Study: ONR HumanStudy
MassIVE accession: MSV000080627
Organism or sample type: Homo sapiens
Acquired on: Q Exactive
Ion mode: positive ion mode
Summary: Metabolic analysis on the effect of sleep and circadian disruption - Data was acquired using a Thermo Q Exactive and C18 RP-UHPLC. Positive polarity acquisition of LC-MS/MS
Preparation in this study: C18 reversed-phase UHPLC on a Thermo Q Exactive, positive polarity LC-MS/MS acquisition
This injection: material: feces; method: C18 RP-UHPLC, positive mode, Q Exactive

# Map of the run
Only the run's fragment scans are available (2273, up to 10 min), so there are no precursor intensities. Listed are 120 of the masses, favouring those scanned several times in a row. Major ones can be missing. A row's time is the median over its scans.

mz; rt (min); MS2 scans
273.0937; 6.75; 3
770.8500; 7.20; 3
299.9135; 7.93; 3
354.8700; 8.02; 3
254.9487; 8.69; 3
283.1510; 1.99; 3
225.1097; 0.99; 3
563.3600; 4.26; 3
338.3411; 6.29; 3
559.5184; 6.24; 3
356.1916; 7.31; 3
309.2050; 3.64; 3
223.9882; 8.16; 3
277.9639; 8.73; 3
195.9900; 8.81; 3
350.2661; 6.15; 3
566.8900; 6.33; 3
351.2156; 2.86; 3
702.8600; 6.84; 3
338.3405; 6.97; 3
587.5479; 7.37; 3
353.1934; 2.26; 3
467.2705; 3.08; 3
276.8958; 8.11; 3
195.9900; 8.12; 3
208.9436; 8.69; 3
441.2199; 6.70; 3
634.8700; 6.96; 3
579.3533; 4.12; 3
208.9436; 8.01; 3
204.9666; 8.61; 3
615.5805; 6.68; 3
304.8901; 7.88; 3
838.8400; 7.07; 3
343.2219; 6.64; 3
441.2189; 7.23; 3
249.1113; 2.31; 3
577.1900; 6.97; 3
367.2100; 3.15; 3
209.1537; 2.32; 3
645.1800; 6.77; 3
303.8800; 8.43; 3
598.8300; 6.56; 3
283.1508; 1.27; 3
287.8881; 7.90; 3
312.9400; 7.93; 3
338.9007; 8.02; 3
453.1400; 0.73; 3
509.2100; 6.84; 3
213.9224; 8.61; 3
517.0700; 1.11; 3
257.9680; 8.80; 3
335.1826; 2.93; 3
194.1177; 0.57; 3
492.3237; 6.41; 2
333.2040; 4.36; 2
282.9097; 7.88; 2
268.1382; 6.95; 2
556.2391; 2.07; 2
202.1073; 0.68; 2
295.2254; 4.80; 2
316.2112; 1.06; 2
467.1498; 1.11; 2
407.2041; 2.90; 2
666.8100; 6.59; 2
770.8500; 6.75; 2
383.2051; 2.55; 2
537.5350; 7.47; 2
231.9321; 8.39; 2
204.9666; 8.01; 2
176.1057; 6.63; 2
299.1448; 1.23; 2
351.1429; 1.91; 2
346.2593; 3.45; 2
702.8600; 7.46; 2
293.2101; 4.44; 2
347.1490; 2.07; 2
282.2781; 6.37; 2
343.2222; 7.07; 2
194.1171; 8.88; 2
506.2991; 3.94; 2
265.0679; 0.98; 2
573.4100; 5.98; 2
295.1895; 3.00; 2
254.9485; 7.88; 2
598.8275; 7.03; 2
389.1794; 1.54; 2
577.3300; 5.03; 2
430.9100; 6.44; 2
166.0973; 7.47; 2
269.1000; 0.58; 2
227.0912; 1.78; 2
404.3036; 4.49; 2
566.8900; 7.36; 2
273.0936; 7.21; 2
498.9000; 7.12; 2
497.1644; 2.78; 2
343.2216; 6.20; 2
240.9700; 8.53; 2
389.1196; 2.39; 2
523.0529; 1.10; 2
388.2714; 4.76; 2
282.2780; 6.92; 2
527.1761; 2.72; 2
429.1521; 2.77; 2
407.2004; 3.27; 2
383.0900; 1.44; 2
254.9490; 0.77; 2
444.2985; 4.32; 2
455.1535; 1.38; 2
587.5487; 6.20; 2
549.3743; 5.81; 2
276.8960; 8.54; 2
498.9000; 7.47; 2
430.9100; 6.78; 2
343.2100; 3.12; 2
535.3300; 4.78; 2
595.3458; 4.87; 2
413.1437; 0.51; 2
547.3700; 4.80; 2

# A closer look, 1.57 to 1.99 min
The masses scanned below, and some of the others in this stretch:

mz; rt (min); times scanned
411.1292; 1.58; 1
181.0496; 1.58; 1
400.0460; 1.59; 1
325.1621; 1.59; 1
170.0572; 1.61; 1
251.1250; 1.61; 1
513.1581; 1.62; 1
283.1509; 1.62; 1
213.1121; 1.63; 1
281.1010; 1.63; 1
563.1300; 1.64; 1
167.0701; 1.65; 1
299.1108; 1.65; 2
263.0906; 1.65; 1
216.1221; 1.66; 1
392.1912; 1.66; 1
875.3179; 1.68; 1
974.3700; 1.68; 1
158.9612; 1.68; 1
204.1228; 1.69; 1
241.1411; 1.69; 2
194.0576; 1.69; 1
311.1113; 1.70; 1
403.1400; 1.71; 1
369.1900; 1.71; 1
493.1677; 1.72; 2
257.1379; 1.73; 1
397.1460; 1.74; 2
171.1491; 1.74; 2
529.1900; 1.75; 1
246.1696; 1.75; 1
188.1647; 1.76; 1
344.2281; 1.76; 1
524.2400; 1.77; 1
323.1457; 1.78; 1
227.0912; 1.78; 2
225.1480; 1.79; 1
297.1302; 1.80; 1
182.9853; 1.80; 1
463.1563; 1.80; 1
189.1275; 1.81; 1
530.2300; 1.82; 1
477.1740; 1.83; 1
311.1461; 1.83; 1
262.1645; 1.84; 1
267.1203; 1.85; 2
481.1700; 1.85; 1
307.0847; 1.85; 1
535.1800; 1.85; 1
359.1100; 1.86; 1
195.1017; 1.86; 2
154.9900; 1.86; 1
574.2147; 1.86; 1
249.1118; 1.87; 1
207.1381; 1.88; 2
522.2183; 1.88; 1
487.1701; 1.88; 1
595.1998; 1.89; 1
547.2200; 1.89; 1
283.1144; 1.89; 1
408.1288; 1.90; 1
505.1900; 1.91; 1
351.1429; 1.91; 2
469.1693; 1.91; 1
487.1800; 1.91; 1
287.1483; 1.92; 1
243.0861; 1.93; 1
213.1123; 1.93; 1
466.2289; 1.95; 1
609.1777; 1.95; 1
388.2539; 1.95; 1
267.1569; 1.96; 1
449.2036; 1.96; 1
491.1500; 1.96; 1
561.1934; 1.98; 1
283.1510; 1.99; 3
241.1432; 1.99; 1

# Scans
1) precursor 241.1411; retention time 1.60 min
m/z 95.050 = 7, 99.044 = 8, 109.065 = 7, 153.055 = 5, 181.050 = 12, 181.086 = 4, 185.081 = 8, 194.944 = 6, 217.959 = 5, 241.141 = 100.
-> Formula: undetermined. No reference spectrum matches.

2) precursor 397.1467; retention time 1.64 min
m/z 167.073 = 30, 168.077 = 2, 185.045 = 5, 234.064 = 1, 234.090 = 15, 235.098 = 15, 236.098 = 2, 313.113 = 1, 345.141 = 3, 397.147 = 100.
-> The ion is C17H26NaO9+. This scan alone may not settle the call.

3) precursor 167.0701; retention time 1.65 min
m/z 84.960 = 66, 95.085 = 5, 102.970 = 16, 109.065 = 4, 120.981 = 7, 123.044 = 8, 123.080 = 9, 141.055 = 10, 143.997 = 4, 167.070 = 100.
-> The ion is C9H11O3+. This scan alone may not settle the call.

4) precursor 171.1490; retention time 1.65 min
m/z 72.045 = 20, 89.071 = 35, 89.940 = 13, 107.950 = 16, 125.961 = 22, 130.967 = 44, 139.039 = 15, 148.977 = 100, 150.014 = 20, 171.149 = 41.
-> Ion formula probably C9H19N2O+. This scan alone may not settle the call. Some main peaks are unassigned, so the spectrum may be mixed.

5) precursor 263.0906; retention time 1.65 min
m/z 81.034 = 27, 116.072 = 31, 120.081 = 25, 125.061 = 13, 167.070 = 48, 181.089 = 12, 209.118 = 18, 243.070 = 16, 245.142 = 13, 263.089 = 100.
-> Low-mass fragments fit 120.081 C8H10N+, 116.072 C5H10NO2+. Often a marker: 120.081 (phenylalanine immonium); isomers are possible. Formula: undetermined. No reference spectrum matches.

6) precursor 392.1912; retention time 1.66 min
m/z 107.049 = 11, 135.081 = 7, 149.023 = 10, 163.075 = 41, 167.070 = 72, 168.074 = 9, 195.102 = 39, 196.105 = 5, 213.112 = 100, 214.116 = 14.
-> Tentatively Dihydrosyringin, COc1cc(CCCO)cc(OC)c1OC1OC(CO)C(O)C(O)C1O or a related isomer (C17H26O9, [M+NH4]+). Estimated probability 0.62. Likely class: Organooxygen compounds.
Peaks:
  213.112 = C11H17O4+
  195.102 = C11H15O3+
  167.070 = C9H11O3+
  163.075 = C10H11O2+
  149.023 = C8H5O3+
  135.081 = C9H11O+
  107.049 = C7H7O+

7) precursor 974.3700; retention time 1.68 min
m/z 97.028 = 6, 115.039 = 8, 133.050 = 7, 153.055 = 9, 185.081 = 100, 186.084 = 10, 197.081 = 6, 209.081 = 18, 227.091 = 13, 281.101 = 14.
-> Ion formula probably C40H64NO26+. Estimated probability 0.67.
Peaks:
  281.101 = C14H17O6+
  227.091 = C11H15O5+
  209.081 = C11H13O4+
  197.081 = C10H13O4+
  185.081 = C9H13O4+
  153.055 = C8H9O3+
  133.050 = C5H9O4+
  115.039 = C5H7O3+
  97.028 = C5H5O2+

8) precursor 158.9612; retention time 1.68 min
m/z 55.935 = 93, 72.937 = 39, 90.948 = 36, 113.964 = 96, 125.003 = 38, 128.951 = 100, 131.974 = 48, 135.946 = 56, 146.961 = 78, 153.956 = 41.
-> Reads as inorganic or metal-containing ion. Estimated probability 0.80.

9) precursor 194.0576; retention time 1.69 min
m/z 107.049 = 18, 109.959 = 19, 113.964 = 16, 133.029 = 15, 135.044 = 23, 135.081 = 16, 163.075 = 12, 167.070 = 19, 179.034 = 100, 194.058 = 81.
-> Reads as calcium adduct ion (CaC5H13N3ONa+). Estimated probability 0.57.

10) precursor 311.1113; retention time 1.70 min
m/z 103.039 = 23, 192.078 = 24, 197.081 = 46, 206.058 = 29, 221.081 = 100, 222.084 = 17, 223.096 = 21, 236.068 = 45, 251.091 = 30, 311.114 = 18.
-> The ion is C15H19O7+. This scan alone may not settle the call. Estimated probability 0.95.
Peaks:
  311.114 = precursor
  251.091 = C13H15O5+
  223.096 = C12H15O4+
  221.081 = C12H13O4+
  197.081 = C10H13O4+
  103.039 = C4H7O3+

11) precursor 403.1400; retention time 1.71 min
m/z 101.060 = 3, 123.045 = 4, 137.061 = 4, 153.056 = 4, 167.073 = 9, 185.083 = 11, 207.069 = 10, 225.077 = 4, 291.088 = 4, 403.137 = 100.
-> Tentative formulas, best first: C22H19N4O4+, score 0.09. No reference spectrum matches.

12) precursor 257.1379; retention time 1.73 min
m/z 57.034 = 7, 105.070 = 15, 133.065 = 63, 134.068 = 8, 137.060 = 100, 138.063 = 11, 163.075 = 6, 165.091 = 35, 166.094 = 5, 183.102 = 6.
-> [M+H]+ of C13H20O5; best candidate, uncertain: 2-[4-(3-Hydroxypropyl)-2-methoxyphenoxy]-1,3-propanediol, COc1cc(CCCO)ccc1OC(CO)CO. Estimated probability 0.64. Likely class: Phenol ethers.
Possible structures for C13H20O5 [M+H]+ (probability):
  2-[4-(3-Hydroxypropyl)-2-methoxyphenoxy]-1,3-propanediol, COc1cc(CCCO)ccc1OC(CO)CO 64%
  not listed 36%
Peaks:
  183.102 = C10H15O3+
  165.091 = C10H13O2+
  163.075 = C10H11O2+
  137.060 = C8H9O2+
  133.065 = C9H9O+
  105.070 = C8H9+
  57.034 = C3H5O+

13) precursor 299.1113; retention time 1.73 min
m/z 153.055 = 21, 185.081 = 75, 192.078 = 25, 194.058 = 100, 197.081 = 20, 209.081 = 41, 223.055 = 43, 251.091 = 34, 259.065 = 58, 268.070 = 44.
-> The ion is C14H19O7+. Estimated probability 0.98.
Peaks:
  251.091 = C13H15O5+
  209.081 = C11H13O4+
  197.081 = C10H13O4+
  185.081 = C9H13O4+
  153.055 = C8H9O3+

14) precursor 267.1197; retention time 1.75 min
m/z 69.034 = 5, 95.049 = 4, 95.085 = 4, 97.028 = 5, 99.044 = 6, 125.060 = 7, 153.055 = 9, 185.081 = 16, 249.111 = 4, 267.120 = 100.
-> Ion C12H20NaO5+, likely [M+Na]+ of C12H20O5; structure open. This scan alone may not settle the call. Estimated probability 0.88.
Peaks:
  267.120 = precursor
  249.111 = C12H18NaO4+
  185.081 = C9H13O4+
  153.055 = C8H9O3+
  125.060 = C7H9O2+
  99.044 = C5H7O2+
  97.028 = C5H5O2+
  95.085 = C7H11+
  95.049 = C6H7O+
  69.034 = C4H5O+

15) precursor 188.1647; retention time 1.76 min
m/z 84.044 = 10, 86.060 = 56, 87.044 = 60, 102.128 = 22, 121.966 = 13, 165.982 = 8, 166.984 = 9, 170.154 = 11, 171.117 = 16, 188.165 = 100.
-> Ion C10H22NO2+, likely [M+H]+ of C10H21NO2; structure open. This scan alone may not settle the call. Estimated probability 0.92.
Possible structures for C10H21NO2 [M+H]+ (probability):
  4-(hexylamino)butanoic acid, CCCCCCNCCCC(=O)O 14%
  not listed 86%
Peaks:
  188.165 = precursor
  170.154 = C10H20NO+
  102.128 = C6H16N+
  87.044 = C4H7O2+
  86.060 = C4H8NO+
  84.044 = C4H6NO+

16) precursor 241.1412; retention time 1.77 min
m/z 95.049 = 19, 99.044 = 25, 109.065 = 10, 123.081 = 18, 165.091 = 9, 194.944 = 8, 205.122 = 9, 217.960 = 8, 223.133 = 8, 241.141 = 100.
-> The ion is C13H21O4+. Estimated probability 0.99.
Possible structures for C13H20O4 [M+H]+ (probability):
  tridecane-2,5,8,11-tetrone, CCC(=O)CCC(=O)CCC(=O)CCC(C)=O 10%
  tridecane-2,5,8,12-tetrone, CC(=O)CCCC(=O)CCC(=O)CCC(C)=O 6%
  tridecane-2,5,9,12-tetrone, CC(=O)CCC(=O)CCCC(=O)CCC(C)=O 6%
  not listed 78%
Peaks:
  241.141 = precursor
  223.133 = C13H19O3+
  205.122 = C13H17O2+
  165.091 = C10H13O2+
  123.081 = C8H11O+
  109.065 = C7H9O+
  99.044 = C5H7O2+
  95.049 = C6H7O+

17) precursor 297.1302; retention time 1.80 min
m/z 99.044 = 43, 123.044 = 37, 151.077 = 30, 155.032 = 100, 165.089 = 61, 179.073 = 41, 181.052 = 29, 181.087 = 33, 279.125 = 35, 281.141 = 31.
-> Neutral losses: C5H8O4 to 165.089. Formula: undetermined. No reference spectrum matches.

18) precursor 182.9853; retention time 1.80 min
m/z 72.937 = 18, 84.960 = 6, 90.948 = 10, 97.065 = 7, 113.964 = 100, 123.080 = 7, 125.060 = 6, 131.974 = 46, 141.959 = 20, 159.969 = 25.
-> Reads as inorganic or metal-containing ion. Estimated probability 0.80.

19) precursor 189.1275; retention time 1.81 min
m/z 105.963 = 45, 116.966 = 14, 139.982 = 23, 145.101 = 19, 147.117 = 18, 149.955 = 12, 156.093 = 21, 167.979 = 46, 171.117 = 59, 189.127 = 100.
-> Ion formula probably C13H17O+.

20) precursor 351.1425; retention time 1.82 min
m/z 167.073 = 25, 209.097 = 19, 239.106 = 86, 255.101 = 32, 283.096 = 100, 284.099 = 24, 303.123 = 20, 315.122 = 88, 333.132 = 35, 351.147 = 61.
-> Neutral losses: H2O to 333.132, 2 H2O to 315.122. Tentative formulas, best first: C17H20N4NaO3+, score 0.09. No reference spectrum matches.

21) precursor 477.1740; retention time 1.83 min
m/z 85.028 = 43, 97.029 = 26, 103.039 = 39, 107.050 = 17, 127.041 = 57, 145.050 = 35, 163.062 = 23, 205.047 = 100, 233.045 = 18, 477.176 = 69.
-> Low-mass fragments fit 103.039 C4H7O3+, 85.028 C4H5O2+. Formula: undetermined. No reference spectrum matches.

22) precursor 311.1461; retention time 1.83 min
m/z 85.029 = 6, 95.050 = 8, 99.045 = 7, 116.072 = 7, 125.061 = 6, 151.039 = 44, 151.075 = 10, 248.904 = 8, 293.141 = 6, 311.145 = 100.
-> Ion C14H24NaO6+, likely [M+Na]+ of C14H24O6; structure open. Estimated probability 0.75.
Peaks:
  311.145 = precursor
  151.075 = C9H11O2+
  151.039 = C8H7O3+
  125.061 = C7H9O2+
  99.045 = C5H7O2+
  95.050 = C6H7O+
  85.029 = C4H5O2+

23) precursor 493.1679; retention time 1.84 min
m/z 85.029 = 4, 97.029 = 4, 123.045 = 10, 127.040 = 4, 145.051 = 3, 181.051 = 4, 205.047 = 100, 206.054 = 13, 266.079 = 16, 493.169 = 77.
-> Ion C22H30NaO11+, likely [M+Na]+ of C22H30O11; structure open. This scan alone may not settle the call. Estimated probability 0.90.
Possible structures for C22H30O11 [M+Na]+ (probability):
  COc1cc(C(O)C(CO)Oc2c(OC)cc(C(O)C(O)CO)cc2OC)cc(OC)c1O (in silico) 15%
  not listed 85%
Peaks:
  493.169 = precursor
  205.047 = C9H10NaO4+
  181.051 = C9H9O4+
  127.040 = C6H7O3+
  123.045 = C7H7O2+
  85.029 = C4H5O2+

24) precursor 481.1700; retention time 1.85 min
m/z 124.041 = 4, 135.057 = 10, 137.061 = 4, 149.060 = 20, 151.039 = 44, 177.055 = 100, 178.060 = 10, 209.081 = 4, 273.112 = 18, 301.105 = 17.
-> Ion C23H29O11+, likely [M+H]+ of C23H28O11; structure open. Estimated probability 0.96.
Peaks:
  301.105 = C17H17O5+
  273.112 = C16H17O4+
  177.055 = C10H9O3+
  151.039 = C8H7O3+
  149.060 = C9H9O2+
  137.061 = C8H9O2+

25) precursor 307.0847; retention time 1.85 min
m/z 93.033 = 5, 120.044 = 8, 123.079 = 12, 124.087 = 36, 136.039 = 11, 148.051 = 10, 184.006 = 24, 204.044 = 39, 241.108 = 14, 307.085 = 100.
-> [M+H]+ of C13H14N4O3S, probably Cc1cc(C)nc(NS(=O)(=O)c2ccc(NC=O)cc2)n1. Estimated probability 0.73.
Possible structures for C13H14N4O3S [M+H]+ (probability):
  Cc1cc(C)nc(NS(=O)(=O)c2ccc(NC=O)cc2)n1 73%
  not listed 27%
Peaks:
  307.085 = precursor
  241.108 = C13H13N4O+
  204.044 = C6H10N3O3S+
  184.006 = C7H6NO3S+
  148.051 = C7H6N3O+
  136.039 = C7H6NO2+
  124.087 = C6H10N3+
  120.044 = C7H6NO+
  93.033 = C6H5O+

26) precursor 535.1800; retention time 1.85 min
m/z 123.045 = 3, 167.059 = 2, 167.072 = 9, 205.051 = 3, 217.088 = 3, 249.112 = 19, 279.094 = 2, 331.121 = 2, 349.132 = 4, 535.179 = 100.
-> Ion formula probably C24H32NaO12+. This ion alone may not settle the call. Estimated probability 0.62.
Peaks:
  535.179 = precursor
  349.132 = C11H25O12+
  331.121 = C11H23O11+
  249.112 = C14H17O4+
  217.088 = C13H13O3+
  205.051 = C11H9O4+
  123.045 = C7H7O2+

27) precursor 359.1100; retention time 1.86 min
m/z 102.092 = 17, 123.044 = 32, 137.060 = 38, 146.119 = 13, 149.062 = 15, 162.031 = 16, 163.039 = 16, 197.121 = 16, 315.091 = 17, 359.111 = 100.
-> Ion formula probably C19H19O7+. This scan alone may not settle the call.

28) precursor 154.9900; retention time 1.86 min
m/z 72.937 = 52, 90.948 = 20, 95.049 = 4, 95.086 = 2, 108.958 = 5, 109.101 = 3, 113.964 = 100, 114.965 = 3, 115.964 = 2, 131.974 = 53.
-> Reads as inorganic or metal-containing ion. Estimated probability 0.80.

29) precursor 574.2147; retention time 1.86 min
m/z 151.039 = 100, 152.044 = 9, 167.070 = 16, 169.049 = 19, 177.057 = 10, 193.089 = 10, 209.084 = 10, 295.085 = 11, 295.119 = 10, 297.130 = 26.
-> Ion C25H36NO14+, likely [M+NH4]+ of C25H32O14; structure open. Estimated probability 0.97. Likely class: Tannins.
Peaks:
  297.130 = C22H17O+
  295.119 = C15H19O6+
  169.049 = C8H9O4+
  167.070 = C9H11O3+
  151.039 = C8H7O3+

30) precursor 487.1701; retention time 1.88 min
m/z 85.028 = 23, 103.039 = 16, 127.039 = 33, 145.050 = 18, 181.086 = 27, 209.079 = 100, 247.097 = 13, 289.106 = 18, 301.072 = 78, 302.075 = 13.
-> Low-mass fragments fit 103.039 C4H7O3+, 85.028 C4H5O2+. Formula: undetermined. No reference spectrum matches.

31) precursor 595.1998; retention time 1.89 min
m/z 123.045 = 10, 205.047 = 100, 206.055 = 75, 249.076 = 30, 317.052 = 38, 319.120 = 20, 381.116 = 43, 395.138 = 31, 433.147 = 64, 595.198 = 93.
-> Ion C26H36NaO14+, likely [M+Na]+ of C26H36O14; structure open. Estimated probability 0.97.
Possible structures for C26H36O14 [M+Na]+ (probability):
  COc1cc(CO)cc(OC)c1OC(CO)C(O)c1cc(OC)c(OC2OC(CO)C(O)C(O)C2O)c(OC)c1 (in silico) 20%
  not listed 80%
Peaks:
  595.198 = precursor
  433.147 = C20H26NaO9+
  395.138 = C12H27O14+
  317.052 = C12H13O10+
  249.076 = C13H13O5+
  205.047 = C9H10NaO4+
  123.045 = C7H7O2+

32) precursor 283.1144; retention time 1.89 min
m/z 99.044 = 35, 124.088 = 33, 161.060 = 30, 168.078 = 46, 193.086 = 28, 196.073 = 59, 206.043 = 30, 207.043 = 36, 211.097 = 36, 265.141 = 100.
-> Formula: undetermined. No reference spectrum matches.

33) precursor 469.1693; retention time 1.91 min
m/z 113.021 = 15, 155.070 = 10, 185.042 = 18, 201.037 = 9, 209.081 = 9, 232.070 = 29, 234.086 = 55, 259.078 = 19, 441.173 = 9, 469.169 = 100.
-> Ion C20H30NaO11+, likely [M+Na]+ of C20H30O11; structure open. This scan alone may not settle the call. Estimated probability 0.89.
Possible structures for C20H30O11 [M+Na]+ (probability):
  COc1cc(C=CCO)cc(OC)c1OC(CO)COC1OC(CO)C(O)C(O)C1O 31%
  not listed 69%
Peaks:
  469.169 = precursor
  441.173 = C19H30NaO10+
  259.078 = C9H16NaO7+
  209.081 = C11H13O4+
  201.037 = C6H10NaO6+
  185.042 = C6H10NaO5+
  155.070 = C8H11O3+
  113.021 = C3H6NaO3+

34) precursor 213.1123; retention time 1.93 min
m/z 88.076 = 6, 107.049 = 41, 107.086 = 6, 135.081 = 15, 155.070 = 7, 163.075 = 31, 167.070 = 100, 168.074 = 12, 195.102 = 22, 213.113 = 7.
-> The ion is C11H17O4+. Estimated probability 1.00. Likely class: Phenols.
Peaks:
  213.113 = precursor
  195.102 = C11H15O3+
  167.070 = C9H11O3+
  163.075 = C10H11O2+
  155.070 = C8H11O3+
  135.081 = C9H11O+
  107.086 = C8H11+
  107.049 = C7H7O+

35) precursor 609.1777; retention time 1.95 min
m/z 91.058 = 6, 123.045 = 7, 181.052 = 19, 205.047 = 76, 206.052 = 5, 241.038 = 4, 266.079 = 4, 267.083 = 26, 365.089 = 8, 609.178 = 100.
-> Ion C26H34NaO15+, likely [M+Na]+ of C26H34O15; structure open. Estimated probability 0.92. Likely class: Tannins.
Possible structures for C26H34O15 [M+Na]+ (probability):
  COc1cc(C(=O)OCC2OC(OC(CO)C(O)c3cc(OC)c(O)c(OC)c3)C(O)C(O)C2O)cc(OC)c1O 22%
  COc1cc(C(=O)OCC2OC(Oc3c(OC)cc(C(O)C(O)CO)cc3OC)C(O)C(O)C2O)cc(OC)c1O (in silico) 15%
  not listed 63%
Peaks:
  609.178 = precursor
  267.083 = C11H16NaO6+
  205.047 = C9H10NaO4+
  123.045 = C7H7O2+

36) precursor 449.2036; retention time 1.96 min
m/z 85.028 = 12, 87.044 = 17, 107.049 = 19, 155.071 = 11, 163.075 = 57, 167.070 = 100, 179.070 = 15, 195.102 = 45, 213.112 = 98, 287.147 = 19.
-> Ion C20H33O11+, likely [M+H]+ of C20H32O11; structure open. Estimated probability 0.98.
Possible structures for C20H32O11 [M+H]+ (probability):
  COc1cc(CCCO)cc(OC)c1OC(CO)COC1OC(CO)C(O)C(O)C1O (in silico) 8%
  COc1cc(OC(CO)COC2OC(CO)C(O)C(O)C2O)c(OC)cc1CCCO 4%
  not listed 88%
Peaks:
  287.147 = C14H23O6+
  213.112 = C11H17O4+
  195.102 = C11H15O3+
  179.070 = C10H11O3+
  167.070 = C9H11O3+
  163.075 = C10H11O2+
  155.071 = C8H11O3+
  107.049 = C7H7O+
  87.044 = C4H7O2+
  85.028 = C4H5O2+

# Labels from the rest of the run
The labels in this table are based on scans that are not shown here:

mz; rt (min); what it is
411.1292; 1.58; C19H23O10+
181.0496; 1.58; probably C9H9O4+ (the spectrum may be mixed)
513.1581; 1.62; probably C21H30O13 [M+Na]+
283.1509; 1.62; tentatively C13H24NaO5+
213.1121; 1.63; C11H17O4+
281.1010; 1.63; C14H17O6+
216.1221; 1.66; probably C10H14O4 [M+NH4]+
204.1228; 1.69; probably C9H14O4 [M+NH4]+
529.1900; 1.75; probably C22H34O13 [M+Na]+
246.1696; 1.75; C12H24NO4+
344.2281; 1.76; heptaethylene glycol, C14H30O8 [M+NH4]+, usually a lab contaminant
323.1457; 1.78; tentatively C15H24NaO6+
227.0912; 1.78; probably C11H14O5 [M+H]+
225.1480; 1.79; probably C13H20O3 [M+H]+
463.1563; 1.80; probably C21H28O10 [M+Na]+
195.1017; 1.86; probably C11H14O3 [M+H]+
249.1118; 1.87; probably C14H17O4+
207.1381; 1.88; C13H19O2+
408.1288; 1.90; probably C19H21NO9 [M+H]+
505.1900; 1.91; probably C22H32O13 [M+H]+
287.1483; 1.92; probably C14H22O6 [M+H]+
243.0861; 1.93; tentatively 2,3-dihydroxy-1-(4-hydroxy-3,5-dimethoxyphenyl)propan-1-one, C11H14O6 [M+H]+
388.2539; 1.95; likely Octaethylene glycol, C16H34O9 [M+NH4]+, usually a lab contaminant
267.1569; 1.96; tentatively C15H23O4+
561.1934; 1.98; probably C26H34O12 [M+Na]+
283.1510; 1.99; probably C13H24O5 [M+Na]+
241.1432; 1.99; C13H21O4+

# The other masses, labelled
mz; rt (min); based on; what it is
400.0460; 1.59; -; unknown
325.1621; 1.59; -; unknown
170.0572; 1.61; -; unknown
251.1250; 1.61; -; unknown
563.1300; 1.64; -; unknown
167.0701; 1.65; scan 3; probably C9H11O3+
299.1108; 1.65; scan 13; C14H19O7+
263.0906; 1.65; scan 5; unknown
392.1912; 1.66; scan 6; tentatively Dihydrosyringin or an isomer, C17H26O9 [M+NH4]+
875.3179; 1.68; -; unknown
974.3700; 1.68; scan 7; tentatively C40H64NO26+
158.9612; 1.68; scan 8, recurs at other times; probably an inorganic or metal-containing ion (perhaps background, or a peak's tail)
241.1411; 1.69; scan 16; C13H21O4+
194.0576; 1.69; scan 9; probably a calcium adduct ion
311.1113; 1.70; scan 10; probably C15H19O7+
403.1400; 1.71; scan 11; unknown
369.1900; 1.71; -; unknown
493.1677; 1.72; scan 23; probably C22H30O11 [M+Na]+
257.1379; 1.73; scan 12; tentatively 2-[4-(3-Hydroxypropyl)-2-methoxyphenoxy]-1,3-propanediol, C13H20O5 [M+H]+
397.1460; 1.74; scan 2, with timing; probably [M+Na]+ of the molecule that gives 392.1912 (tentatively Dihydrosyringin or an isomer)
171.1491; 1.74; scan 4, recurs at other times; tentatively C9H19N2O+ (the spectrum may be mixed) (perhaps background, or a peak's tail)
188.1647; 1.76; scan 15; probably C10H21NO2 [M+H]+
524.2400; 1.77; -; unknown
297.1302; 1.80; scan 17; unknown
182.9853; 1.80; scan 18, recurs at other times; probably an inorganic or metal-containing ion (perhaps background, or a peak's tail)
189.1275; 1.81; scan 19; tentatively C13H17O+
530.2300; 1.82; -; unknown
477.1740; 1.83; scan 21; unknown
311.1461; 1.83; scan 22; probably C14H24O6 [M+Na]+
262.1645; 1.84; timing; probably [M+NH4]+ of the molecule that gives 267.1203 (C12H20O5)
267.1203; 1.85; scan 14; probably C12H20O5 [M+Na]+
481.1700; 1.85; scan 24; probably C23H28O11 [M+H]+
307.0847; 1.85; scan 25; likely Cc1cc(C)nc(NS(=O)(=O)c2ccc(NC=O)cc2)n1, C13H14N4O3S [M+H]+
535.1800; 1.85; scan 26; tentatively C24H32NaO12+
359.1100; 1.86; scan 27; tentatively C19H19O7+
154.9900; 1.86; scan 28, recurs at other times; probably an inorganic or metal-containing ion (perhaps background, or a peak's tail)
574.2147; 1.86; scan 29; probably C25H32O14 [M+NH4]+
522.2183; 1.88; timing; probably [M+NH4]+ of the molecule that gives 505.1900 (C22H32O13)
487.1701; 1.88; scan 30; unknown
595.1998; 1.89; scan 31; probably C26H36O14 [M+Na]+
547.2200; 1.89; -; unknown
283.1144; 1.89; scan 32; unknown
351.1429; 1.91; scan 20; unknown
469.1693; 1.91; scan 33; probably C20H30O11 [M+Na]+
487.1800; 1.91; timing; probably [M+H-H2O]+ of the molecule that gives 505.1900 (C22H32O13)
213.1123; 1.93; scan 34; C11H17O4+
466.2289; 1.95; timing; probably [M+NH4]+ of the molecule that gives 449.2036 (C20H32O11)
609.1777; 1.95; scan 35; probably C26H34O15 [M+Na]+
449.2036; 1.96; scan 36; probably C20H32O11 [M+H]+
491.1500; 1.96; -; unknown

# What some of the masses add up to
- At 1.66 min, 2 masses probably come from one molecule, tentatively Dihydrosyringin or an isomer (C17H26O9): 392.1912 [M+NH4]+ and 397.1460 [M+Na]+.
- At 1.85 min, 2 masses probably come from one molecule, C12H20O5: 267.1203 [M+Na]+ and 262.1645 [M+NH4]+.
- At 1.91 min, 3 masses probably come from one molecule, C22H32O13: 505.1900 [M+H]+, 522.2183 [M+NH4]+ and 487.1800 [M+H-H2O]+.
- At 1.96 min, 2 masses probably come from one molecule, C20H32O11: 449.2036 [M+H]+ and 466.2289 [M+NH4]+.